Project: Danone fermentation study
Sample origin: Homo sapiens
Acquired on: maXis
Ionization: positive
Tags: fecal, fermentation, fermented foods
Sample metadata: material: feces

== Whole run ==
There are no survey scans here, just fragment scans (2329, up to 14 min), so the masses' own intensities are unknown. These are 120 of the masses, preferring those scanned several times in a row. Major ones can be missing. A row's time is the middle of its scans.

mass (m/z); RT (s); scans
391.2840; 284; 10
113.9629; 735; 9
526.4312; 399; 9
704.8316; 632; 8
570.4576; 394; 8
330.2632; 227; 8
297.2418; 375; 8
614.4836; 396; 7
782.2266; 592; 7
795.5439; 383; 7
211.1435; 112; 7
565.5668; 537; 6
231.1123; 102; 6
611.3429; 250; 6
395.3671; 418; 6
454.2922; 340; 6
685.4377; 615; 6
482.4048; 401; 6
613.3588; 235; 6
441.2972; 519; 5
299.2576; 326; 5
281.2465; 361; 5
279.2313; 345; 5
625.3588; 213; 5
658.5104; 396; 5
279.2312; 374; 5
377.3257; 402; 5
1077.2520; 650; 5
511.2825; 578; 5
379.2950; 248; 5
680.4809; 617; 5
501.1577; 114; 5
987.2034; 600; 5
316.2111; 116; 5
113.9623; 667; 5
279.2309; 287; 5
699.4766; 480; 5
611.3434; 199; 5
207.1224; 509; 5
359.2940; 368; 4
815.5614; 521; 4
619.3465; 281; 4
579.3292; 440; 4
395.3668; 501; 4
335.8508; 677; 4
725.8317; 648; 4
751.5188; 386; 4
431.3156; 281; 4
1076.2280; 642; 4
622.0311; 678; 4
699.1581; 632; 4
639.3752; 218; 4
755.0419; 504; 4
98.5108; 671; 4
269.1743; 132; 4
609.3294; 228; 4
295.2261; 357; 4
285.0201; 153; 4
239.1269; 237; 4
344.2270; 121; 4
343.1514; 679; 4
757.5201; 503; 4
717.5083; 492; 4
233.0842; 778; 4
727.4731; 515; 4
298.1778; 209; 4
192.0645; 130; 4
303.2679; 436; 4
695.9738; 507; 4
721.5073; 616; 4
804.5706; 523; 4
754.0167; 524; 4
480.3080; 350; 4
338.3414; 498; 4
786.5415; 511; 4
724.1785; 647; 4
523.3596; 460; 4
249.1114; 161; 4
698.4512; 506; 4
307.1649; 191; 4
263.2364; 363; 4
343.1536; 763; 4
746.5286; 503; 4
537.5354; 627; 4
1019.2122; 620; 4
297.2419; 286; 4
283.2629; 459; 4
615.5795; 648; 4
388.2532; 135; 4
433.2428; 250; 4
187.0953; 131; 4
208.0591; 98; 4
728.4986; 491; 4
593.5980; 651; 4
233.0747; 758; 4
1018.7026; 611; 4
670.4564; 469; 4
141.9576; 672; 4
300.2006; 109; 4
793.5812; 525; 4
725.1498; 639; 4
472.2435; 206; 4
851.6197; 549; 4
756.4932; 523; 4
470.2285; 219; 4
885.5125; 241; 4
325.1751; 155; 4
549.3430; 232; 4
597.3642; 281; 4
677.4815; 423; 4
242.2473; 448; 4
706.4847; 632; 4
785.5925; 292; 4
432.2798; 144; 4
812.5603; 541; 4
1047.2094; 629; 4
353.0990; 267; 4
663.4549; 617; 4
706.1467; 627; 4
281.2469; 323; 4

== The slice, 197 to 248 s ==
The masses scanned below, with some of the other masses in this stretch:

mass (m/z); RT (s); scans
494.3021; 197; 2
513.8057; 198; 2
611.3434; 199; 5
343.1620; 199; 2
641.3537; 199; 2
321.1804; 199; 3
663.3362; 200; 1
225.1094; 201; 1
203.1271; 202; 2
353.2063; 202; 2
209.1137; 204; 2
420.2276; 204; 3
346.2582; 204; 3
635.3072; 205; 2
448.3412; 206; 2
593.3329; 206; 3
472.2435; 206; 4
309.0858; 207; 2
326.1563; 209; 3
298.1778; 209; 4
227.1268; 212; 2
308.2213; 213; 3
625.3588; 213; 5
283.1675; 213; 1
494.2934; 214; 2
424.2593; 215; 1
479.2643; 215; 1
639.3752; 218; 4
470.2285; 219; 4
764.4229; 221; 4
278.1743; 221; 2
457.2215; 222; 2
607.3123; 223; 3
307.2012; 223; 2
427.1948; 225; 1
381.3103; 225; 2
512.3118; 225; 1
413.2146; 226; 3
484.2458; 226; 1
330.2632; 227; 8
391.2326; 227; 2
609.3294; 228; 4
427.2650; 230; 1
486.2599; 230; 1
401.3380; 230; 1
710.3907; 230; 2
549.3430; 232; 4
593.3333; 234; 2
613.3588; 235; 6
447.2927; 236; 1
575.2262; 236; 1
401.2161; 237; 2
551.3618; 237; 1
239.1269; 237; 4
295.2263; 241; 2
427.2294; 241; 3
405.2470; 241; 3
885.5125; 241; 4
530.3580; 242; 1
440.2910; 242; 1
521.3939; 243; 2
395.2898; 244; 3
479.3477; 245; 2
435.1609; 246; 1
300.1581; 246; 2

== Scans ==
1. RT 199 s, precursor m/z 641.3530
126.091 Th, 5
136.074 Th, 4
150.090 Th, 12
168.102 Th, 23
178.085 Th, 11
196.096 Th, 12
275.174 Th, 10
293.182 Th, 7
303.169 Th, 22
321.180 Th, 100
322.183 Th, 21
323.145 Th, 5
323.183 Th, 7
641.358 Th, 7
Likely formula C17H24N2O4 ([2M+H]+, ion C34H49N4O8+). This ion alone may not settle the call. (p = 0.75).
Fragment ions: 323.145 = C17H23O6+; 321.180 = C20H23N3O+•; 303.169 = C17H23N2O3+; 275.174 = C16H23N2O2+; 178.085 = C10H12NO2+; 150.090 = C9H12NO+; 126.091 = C7H12NO+

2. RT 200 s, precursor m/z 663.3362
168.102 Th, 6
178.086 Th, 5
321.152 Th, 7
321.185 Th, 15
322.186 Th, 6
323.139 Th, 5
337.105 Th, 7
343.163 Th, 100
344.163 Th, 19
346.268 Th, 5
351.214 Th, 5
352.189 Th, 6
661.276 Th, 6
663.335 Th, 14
Elutes with scan 1, and the two masses fit one molecule, C17H24N2O4, as [2M+H]+ there and [2M+Na]+ here. The ion is then C34H48N4NaO8+.
Fragment ions: 663.335 = precursor; 352.189 = C22H26NO3+; 344.163 = C23H22NO2+; 323.139 = C22H20NaO+; 178.086 = C10H12NO2+

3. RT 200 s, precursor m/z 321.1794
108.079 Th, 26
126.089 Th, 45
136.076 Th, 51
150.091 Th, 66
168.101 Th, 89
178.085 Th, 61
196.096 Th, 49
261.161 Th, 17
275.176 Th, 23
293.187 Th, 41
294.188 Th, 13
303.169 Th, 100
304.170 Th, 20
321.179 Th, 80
Comes out with scan 1, and the two masses fit one molecule, C17H24N2O4, as [2M+H]+ there and [M+H]+ here. The ion is then C17H25N2O4+.
Fragment ions: 321.179 = precursor; 303.169 = C17H23N2O3+ (H2O lost); 178.085 = C10H12NO2+; 168.101 = C9H14NO2+; 150.091 = C9H12NO+; 136.076 = C8H10NO+; 108.079 = C7H10N+

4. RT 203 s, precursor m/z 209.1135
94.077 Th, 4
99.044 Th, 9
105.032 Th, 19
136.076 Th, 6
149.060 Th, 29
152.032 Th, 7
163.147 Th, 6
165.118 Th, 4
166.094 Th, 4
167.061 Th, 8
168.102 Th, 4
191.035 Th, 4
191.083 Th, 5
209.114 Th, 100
Tentative composition C10H18NaO3+. A better scan would help confirm this.

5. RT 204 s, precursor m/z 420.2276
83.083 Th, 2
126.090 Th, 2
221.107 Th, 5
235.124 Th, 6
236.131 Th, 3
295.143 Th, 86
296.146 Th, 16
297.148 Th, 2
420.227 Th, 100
Tentative composition C25H30N3O3+. (p = 0.71).
Fragment ions: 420.227 = precursor; 295.143 = C18H19N2O2+; 221.107 = C15H13N2+

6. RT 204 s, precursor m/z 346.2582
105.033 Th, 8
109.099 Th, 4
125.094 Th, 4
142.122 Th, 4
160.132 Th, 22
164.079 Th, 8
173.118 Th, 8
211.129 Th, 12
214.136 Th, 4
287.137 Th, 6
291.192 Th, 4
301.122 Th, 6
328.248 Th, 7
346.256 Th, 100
Tentative composition C18H36NO5+.

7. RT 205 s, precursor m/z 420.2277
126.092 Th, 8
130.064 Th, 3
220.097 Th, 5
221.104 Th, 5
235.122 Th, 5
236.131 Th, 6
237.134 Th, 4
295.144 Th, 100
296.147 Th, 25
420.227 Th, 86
Tentative composition C25H30N3O3+. A better scan would help confirm this.

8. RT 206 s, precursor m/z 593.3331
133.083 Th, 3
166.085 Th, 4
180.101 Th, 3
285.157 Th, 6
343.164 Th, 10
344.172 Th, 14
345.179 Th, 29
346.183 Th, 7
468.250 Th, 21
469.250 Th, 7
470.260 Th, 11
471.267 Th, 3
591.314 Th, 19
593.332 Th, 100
Likely formula C33H44N4O6 ([M+H]+, ion C33H45N4O6+). (p = 0.82). Class: Tetrapyrroles and derivatives. A better scan would help confirm this.
Structure candidates for C33H44N4O6 [M+H]+, most likely first: CCC1=C(C)C(=O)NC1CC1=NC(=Cc2[nH]c(CC3NC(=O)C(CC)C3C)c(C)c2CCC(=O)O)C(CCC(=O)O)=C1C (in silico) (10%); CCC=C(C)C(Cc1[nH]c(C=C2N=C(CC3NC(=O)C(C)=C3CC)C(C)=C2CCC(=O)O)c(CCC(=O)O)c1C)NC=O (3%); something else (87%)
Fragment ions: 593.332 = precursor; 470.260 = C26H36N3O5+; 468.250 = C31H34NO3+; 345.179 = C19H25N2O4+; 344.172 = C22H22N3O+; 343.164 = C19H23N2O4+; 285.157 = C17H21N2O2+; 180.101 = C10H14NO2+; 166.085 = C9H12NO2+

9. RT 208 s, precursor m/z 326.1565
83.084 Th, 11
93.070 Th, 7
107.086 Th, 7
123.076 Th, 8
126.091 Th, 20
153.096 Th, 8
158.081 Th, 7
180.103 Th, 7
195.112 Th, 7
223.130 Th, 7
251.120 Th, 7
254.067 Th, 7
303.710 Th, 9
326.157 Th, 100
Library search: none. Formula: undetermined. Mass differences fit C8H13NO5 to 123.076.

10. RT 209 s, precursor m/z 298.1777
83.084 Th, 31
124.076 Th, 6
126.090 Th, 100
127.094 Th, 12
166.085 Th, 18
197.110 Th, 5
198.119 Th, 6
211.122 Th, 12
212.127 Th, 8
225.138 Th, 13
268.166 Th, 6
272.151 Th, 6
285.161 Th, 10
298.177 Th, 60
Tentative composition C17H25NNaO2+. A better scan would help confirm this. (p = 0.72).
Structure candidates for C17H25NO2 [M+Na]+, most likely first: Menthyl anthranilate, CC1CCC(C(C)C)C(OC(=O)c2ccccc2N)C1 (13%); something else (87%)
Fragment ions: 298.177 = precursor; 268.166 = C16H23NNaO+ (CH2O lost); 166.085 = C9H12NO2+; 126.090 = C7H12NO+; 83.084 = C6H11+

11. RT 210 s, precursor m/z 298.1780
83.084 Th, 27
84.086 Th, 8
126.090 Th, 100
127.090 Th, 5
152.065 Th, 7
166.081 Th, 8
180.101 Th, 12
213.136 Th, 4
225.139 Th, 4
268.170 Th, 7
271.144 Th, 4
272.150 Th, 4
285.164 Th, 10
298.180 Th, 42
Tentative composition C17H25NNaO2+. A better scan would help confirm this. (p = 0.71).
Structure candidates for C17H25NO2 [M+Na]+, most likely first: Menthyl anthranilate, CC1CCC(C(C)C)C(OC(=O)c2ccccc2N)C1 (13%); something else (87%)
Fragment ions: 180.101 = C10H14NO2+; 126.090 = C7H12NO+

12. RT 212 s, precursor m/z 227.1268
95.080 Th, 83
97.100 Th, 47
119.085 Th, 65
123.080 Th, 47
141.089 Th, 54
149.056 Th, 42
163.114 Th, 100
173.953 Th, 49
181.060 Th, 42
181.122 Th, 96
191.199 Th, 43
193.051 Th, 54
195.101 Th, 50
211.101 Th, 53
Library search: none. Formula: undetermined. By mass alone: 119.085 C9H11+.

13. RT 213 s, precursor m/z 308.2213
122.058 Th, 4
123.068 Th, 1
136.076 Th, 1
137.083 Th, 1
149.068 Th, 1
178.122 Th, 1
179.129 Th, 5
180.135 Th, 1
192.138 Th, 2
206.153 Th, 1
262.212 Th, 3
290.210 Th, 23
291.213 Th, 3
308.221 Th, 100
Likely formula C18H29NO3 ([M+H]+, ion C18H30NO3+). A better scan would help confirm this. (p = 0.76).
Structure candidates for C18H29NO3 [M+H]+, most likely first: O=C(O)CC1(CN2CC3(CCCCC3)CC2=O)CCCCC1 (34%); something else (66%)
Fragment ions: 308.221 = precursor; 290.210 = C18H28NO2+ (H2O lost); 179.129 = C11H17NO+•; 178.122 = C11H16NO+; 122.058 = C7H8NO+

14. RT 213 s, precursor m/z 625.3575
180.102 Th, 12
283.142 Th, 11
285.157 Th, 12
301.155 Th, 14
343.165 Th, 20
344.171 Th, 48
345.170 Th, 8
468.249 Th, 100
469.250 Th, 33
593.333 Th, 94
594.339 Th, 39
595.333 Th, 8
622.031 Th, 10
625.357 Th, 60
Likely formula C34H48N4O7 ([M+H]+, ion C34H49N4O7+). (p = 0.91). Class: Tetrapyrroles and derivatives.
Fragment ions: 625.357 = precursor; 468.249 = C31H34NO3+; 344.171 = C19H24N2O4+•; 343.165 = C22H21N3O+•; 301.155 = C20H19N3+•; 285.157 = C17H21N2O2+; 283.142 = C17H19N2O2+

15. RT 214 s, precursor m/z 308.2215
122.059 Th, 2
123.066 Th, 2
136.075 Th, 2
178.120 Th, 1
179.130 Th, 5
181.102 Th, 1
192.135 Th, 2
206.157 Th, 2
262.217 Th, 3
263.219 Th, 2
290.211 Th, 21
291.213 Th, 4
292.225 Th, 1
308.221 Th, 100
Composition C18H30NO3+; not identified further. A better scan would help confirm this.

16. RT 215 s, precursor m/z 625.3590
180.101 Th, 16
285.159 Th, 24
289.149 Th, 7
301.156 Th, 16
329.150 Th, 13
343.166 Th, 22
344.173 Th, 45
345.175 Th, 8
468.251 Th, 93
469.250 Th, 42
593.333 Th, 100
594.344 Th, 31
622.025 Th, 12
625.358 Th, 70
Likely formula C34H48N4O7 ([M+H]+, ion C34H49N4O7+).

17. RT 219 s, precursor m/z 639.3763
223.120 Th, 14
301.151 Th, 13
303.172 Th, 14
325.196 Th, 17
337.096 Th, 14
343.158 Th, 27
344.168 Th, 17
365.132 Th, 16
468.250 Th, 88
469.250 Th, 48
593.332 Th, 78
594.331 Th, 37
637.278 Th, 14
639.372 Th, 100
Composition C35H51N4O7+; not identified further. A better scan would help confirm this.

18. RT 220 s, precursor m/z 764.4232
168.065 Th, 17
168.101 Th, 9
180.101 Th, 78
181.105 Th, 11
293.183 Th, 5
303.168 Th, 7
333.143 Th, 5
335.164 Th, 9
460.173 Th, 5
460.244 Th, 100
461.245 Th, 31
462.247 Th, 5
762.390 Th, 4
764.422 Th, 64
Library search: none. Formula: undetermined. By mass alone: 168.101 C9H14NO2+, 168.065 C8H10NO3+.

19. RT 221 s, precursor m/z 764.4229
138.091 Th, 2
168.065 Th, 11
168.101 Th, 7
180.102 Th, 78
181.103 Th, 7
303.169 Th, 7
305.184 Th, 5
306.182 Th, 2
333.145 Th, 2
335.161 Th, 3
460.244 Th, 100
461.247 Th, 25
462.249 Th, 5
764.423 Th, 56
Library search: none. Formula: undetermined. By mass alone: 168.101 C9H14NO2+, 168.065 C8H10NO3+.

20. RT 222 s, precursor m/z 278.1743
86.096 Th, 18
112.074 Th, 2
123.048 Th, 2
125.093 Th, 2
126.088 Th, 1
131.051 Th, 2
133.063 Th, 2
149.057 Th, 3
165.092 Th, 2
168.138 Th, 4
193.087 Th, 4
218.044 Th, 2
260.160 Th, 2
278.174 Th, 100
Likely formula C16H23NO3 ([M+H]+, ion C16H24NO3+). (p = 0.81).
Structure candidates for C16H23NO3 [M+H]+, most likely first: O=C(CCCCc1ccc(O)c(O)c1)N1CCCCC1 (20%); something else (80%)
Fragment ions: 278.174 = precursor; 133.063 = C9H9O+; 86.096 = C5H12N+

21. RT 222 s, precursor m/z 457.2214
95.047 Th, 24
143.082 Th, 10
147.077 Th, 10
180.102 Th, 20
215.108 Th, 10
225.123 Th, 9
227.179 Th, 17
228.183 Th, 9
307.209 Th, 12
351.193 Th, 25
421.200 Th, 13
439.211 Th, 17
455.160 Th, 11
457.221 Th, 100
Tentative composition C26H33O7+.

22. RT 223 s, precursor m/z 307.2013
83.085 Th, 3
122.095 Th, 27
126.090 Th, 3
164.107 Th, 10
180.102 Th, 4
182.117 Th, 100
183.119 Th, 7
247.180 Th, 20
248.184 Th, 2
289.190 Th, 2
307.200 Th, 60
Tentative composition C17H27N2O3+. A better scan would help confirm this.

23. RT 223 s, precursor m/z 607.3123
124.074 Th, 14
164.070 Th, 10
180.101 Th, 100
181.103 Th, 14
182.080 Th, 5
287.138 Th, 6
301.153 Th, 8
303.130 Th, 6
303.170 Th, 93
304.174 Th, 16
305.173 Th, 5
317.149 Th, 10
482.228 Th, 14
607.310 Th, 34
Likely formula C33H42N4O7 ([M+H]+, ion C33H43N4O7+). (p = 0.87).
Fragment ions: 607.310 = precursor; 482.228 = C31H32NO4+; 303.170 = C20H21N3+•; 303.130 = C16H19N2O4+; 301.153 = C17H21N2O3+; 287.138 = C16H19N2O3+; 182.080 = C9H12NO3+; 180.101 = C10H14NO2+; 164.070 = C9H10NO2+; 124.074 = C5H8N4+•

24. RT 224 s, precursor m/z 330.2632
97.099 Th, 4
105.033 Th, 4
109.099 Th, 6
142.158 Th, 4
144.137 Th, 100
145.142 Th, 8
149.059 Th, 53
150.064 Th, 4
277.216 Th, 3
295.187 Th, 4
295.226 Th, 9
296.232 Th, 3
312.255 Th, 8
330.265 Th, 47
Tentative composition C18H36NO4+. (p = 0.50).
Fragment ions: 295.226 = C18H31O3+ (H2O + NH3 lost); 149.059 = C9H9O2+; 144.137 = C8H18NO+; 109.099 = C8H13+; 105.033 = C7H5O+

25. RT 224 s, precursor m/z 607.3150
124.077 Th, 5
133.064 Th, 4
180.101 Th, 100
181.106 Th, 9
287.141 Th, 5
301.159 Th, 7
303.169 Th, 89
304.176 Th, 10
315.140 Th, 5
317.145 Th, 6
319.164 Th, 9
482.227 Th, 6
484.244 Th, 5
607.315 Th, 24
Likely formula C33H42N4O7 ([M+H]+, ion C33H43N4O7+). (p = 0.86). Class: Tetrapyrroles and derivatives.
Fragment ions: 607.315 = precursor; 484.244 = C31H34NO4+; 304.176 = C17H24N2O3+•; 303.169 = C17H23N2O3+; 287.141 = C21H19O+; 180.101 = C10H14NO2+; 133.064 = C9H9O+

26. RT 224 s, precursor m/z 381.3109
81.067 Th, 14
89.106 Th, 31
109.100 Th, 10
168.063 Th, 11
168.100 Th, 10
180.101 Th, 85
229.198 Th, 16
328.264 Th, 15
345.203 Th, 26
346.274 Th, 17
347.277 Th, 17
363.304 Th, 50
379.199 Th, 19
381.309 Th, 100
Tentative composition C22H41N2O3+.

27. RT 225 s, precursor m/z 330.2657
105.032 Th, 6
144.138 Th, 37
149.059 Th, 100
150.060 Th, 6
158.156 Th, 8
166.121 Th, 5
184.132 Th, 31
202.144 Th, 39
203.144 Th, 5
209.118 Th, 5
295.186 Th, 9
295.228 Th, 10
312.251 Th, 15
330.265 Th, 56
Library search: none. Formula: undetermined. Mass differences fit H2O + NH3 to 295.228.

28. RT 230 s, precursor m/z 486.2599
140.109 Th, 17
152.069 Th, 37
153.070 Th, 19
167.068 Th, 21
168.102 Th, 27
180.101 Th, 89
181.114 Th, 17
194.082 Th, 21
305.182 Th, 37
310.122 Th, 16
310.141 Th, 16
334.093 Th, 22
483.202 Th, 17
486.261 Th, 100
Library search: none. Formula: undetermined. By mass alone: 152.069 C8H10NO2+.

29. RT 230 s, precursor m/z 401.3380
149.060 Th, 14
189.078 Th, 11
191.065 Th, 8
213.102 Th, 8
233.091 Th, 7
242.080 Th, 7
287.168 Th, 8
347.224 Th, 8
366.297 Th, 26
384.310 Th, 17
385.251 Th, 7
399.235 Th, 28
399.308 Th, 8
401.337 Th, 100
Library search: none. Formula: undetermined. Mass differences fit NH3 to 384.310.

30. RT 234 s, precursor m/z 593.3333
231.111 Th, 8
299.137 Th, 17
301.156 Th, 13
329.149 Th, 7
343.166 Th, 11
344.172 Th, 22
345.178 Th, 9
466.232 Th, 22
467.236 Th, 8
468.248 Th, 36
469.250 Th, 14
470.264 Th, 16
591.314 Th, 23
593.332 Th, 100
Likely formula C33H44N4O6 ([M+H]+, ion C33H45N4O6+). (p = 0.89).
Structure candidates for C33H44N4O6 [M+H]+, most likely first: Urobilinogen, CCC1=C(C)C(Cc2[nH]c(Cc3[nH]c(CC4NC(=O)C(C)=C4CC)c(C)c3CCC(=O)O)c(CCC(=O)O)c2C)NC1=O (47%); something else (53%)
Fragment ions: 593.332 = precursor; 470.264 = C31H36NO3+; 468.248 = C31H34NO3+; 344.172 = C22H22N3O+; 343.166 = C24H23O2+; 329.149 = C21H19N3O+•; 301.156 = C22H21O+; 299.137 = C17H19N2O3+; 231.111 = C13H15N2O2+

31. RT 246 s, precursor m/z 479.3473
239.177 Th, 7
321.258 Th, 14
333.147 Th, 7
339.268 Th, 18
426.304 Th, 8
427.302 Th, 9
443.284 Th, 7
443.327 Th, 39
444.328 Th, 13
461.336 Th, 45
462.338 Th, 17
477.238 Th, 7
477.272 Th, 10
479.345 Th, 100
Composition C27H47N2O5+; not identified further.

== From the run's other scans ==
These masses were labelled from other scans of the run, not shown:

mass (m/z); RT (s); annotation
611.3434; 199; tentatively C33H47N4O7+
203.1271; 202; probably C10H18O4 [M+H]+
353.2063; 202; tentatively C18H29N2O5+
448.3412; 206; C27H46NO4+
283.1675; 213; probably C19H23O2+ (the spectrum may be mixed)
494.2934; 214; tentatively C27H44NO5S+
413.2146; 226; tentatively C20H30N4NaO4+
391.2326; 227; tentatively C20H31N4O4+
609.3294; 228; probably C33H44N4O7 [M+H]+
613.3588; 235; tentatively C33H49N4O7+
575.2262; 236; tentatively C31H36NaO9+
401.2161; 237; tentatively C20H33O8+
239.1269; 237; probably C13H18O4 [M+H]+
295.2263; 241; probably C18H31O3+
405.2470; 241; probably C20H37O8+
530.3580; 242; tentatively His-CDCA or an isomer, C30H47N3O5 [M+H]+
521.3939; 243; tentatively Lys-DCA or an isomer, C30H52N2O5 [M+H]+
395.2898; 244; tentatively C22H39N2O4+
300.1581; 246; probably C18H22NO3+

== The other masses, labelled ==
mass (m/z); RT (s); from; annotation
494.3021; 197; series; probably a PEG-type polymer or detergent, one of a series 44.026 Da apart in neutral mass
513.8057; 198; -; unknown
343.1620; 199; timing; probably [M+Na]+ of the molecule that gives 321.1804 (C17H24N2O4)
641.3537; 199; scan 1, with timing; probably [2M+H]+ of the molecule that gives 321.1804 (C17H24N2O4)
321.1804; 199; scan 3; probably C17H24N2O4 [M+H]+
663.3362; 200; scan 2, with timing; probably [2M+Na]+ of the molecule that gives 321.1804 (C17H24N2O4)
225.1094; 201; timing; probably [M+Na]+ of the molecule that gives 203.1271 (C10H18O4)
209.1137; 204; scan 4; tentatively C10H18NaO3+
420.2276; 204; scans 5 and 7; tentatively C25H30N3O3+
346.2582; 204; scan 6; tentatively C18H36NO5+
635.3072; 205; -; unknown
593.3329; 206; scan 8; probably C33H44N4O6 [M+H]+
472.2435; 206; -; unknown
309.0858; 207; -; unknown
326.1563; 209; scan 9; unknown
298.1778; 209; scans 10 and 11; tentatively C17H25NNaO2+
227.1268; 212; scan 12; unknown
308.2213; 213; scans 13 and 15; probably C18H29NO3 [M+H]+
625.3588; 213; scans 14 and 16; probably C34H48N4O7 [M+H]+
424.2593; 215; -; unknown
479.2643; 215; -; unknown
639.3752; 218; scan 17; probably C35H51N4O7+
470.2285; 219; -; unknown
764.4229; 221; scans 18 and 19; unknown
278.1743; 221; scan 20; probably C16H23NO3 [M+H]+
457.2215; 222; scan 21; tentatively C26H33O7+
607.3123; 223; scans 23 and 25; probably C33H42N4O7 [M+H]+
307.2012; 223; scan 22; tentatively C17H27N2O3+
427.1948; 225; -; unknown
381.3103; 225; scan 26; tentatively C22H41N2O3+
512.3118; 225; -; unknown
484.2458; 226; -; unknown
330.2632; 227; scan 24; tentatively C18H36NO4+
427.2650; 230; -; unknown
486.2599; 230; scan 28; unknown
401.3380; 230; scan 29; unknown
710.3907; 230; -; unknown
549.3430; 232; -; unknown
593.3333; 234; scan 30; probably C33H44N4O6 [M+H]+
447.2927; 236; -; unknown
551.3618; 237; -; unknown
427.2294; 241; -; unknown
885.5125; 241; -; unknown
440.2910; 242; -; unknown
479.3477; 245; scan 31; probably C27H47N2O5+
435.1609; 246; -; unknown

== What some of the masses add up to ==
- At 199 s, 4 masses probably come from one molecule, C17H24N2O4: 321.1804 [M+H]+, 343.1620 [M+Na]+, 641.3537 [2M+H]+ and 663.3362 [2M+Na]+.
- At 202 s, 2 masses probably come from one molecule, C10H18O4: 203.1271 [M+H]+ and 225.1094 [M+Na]+.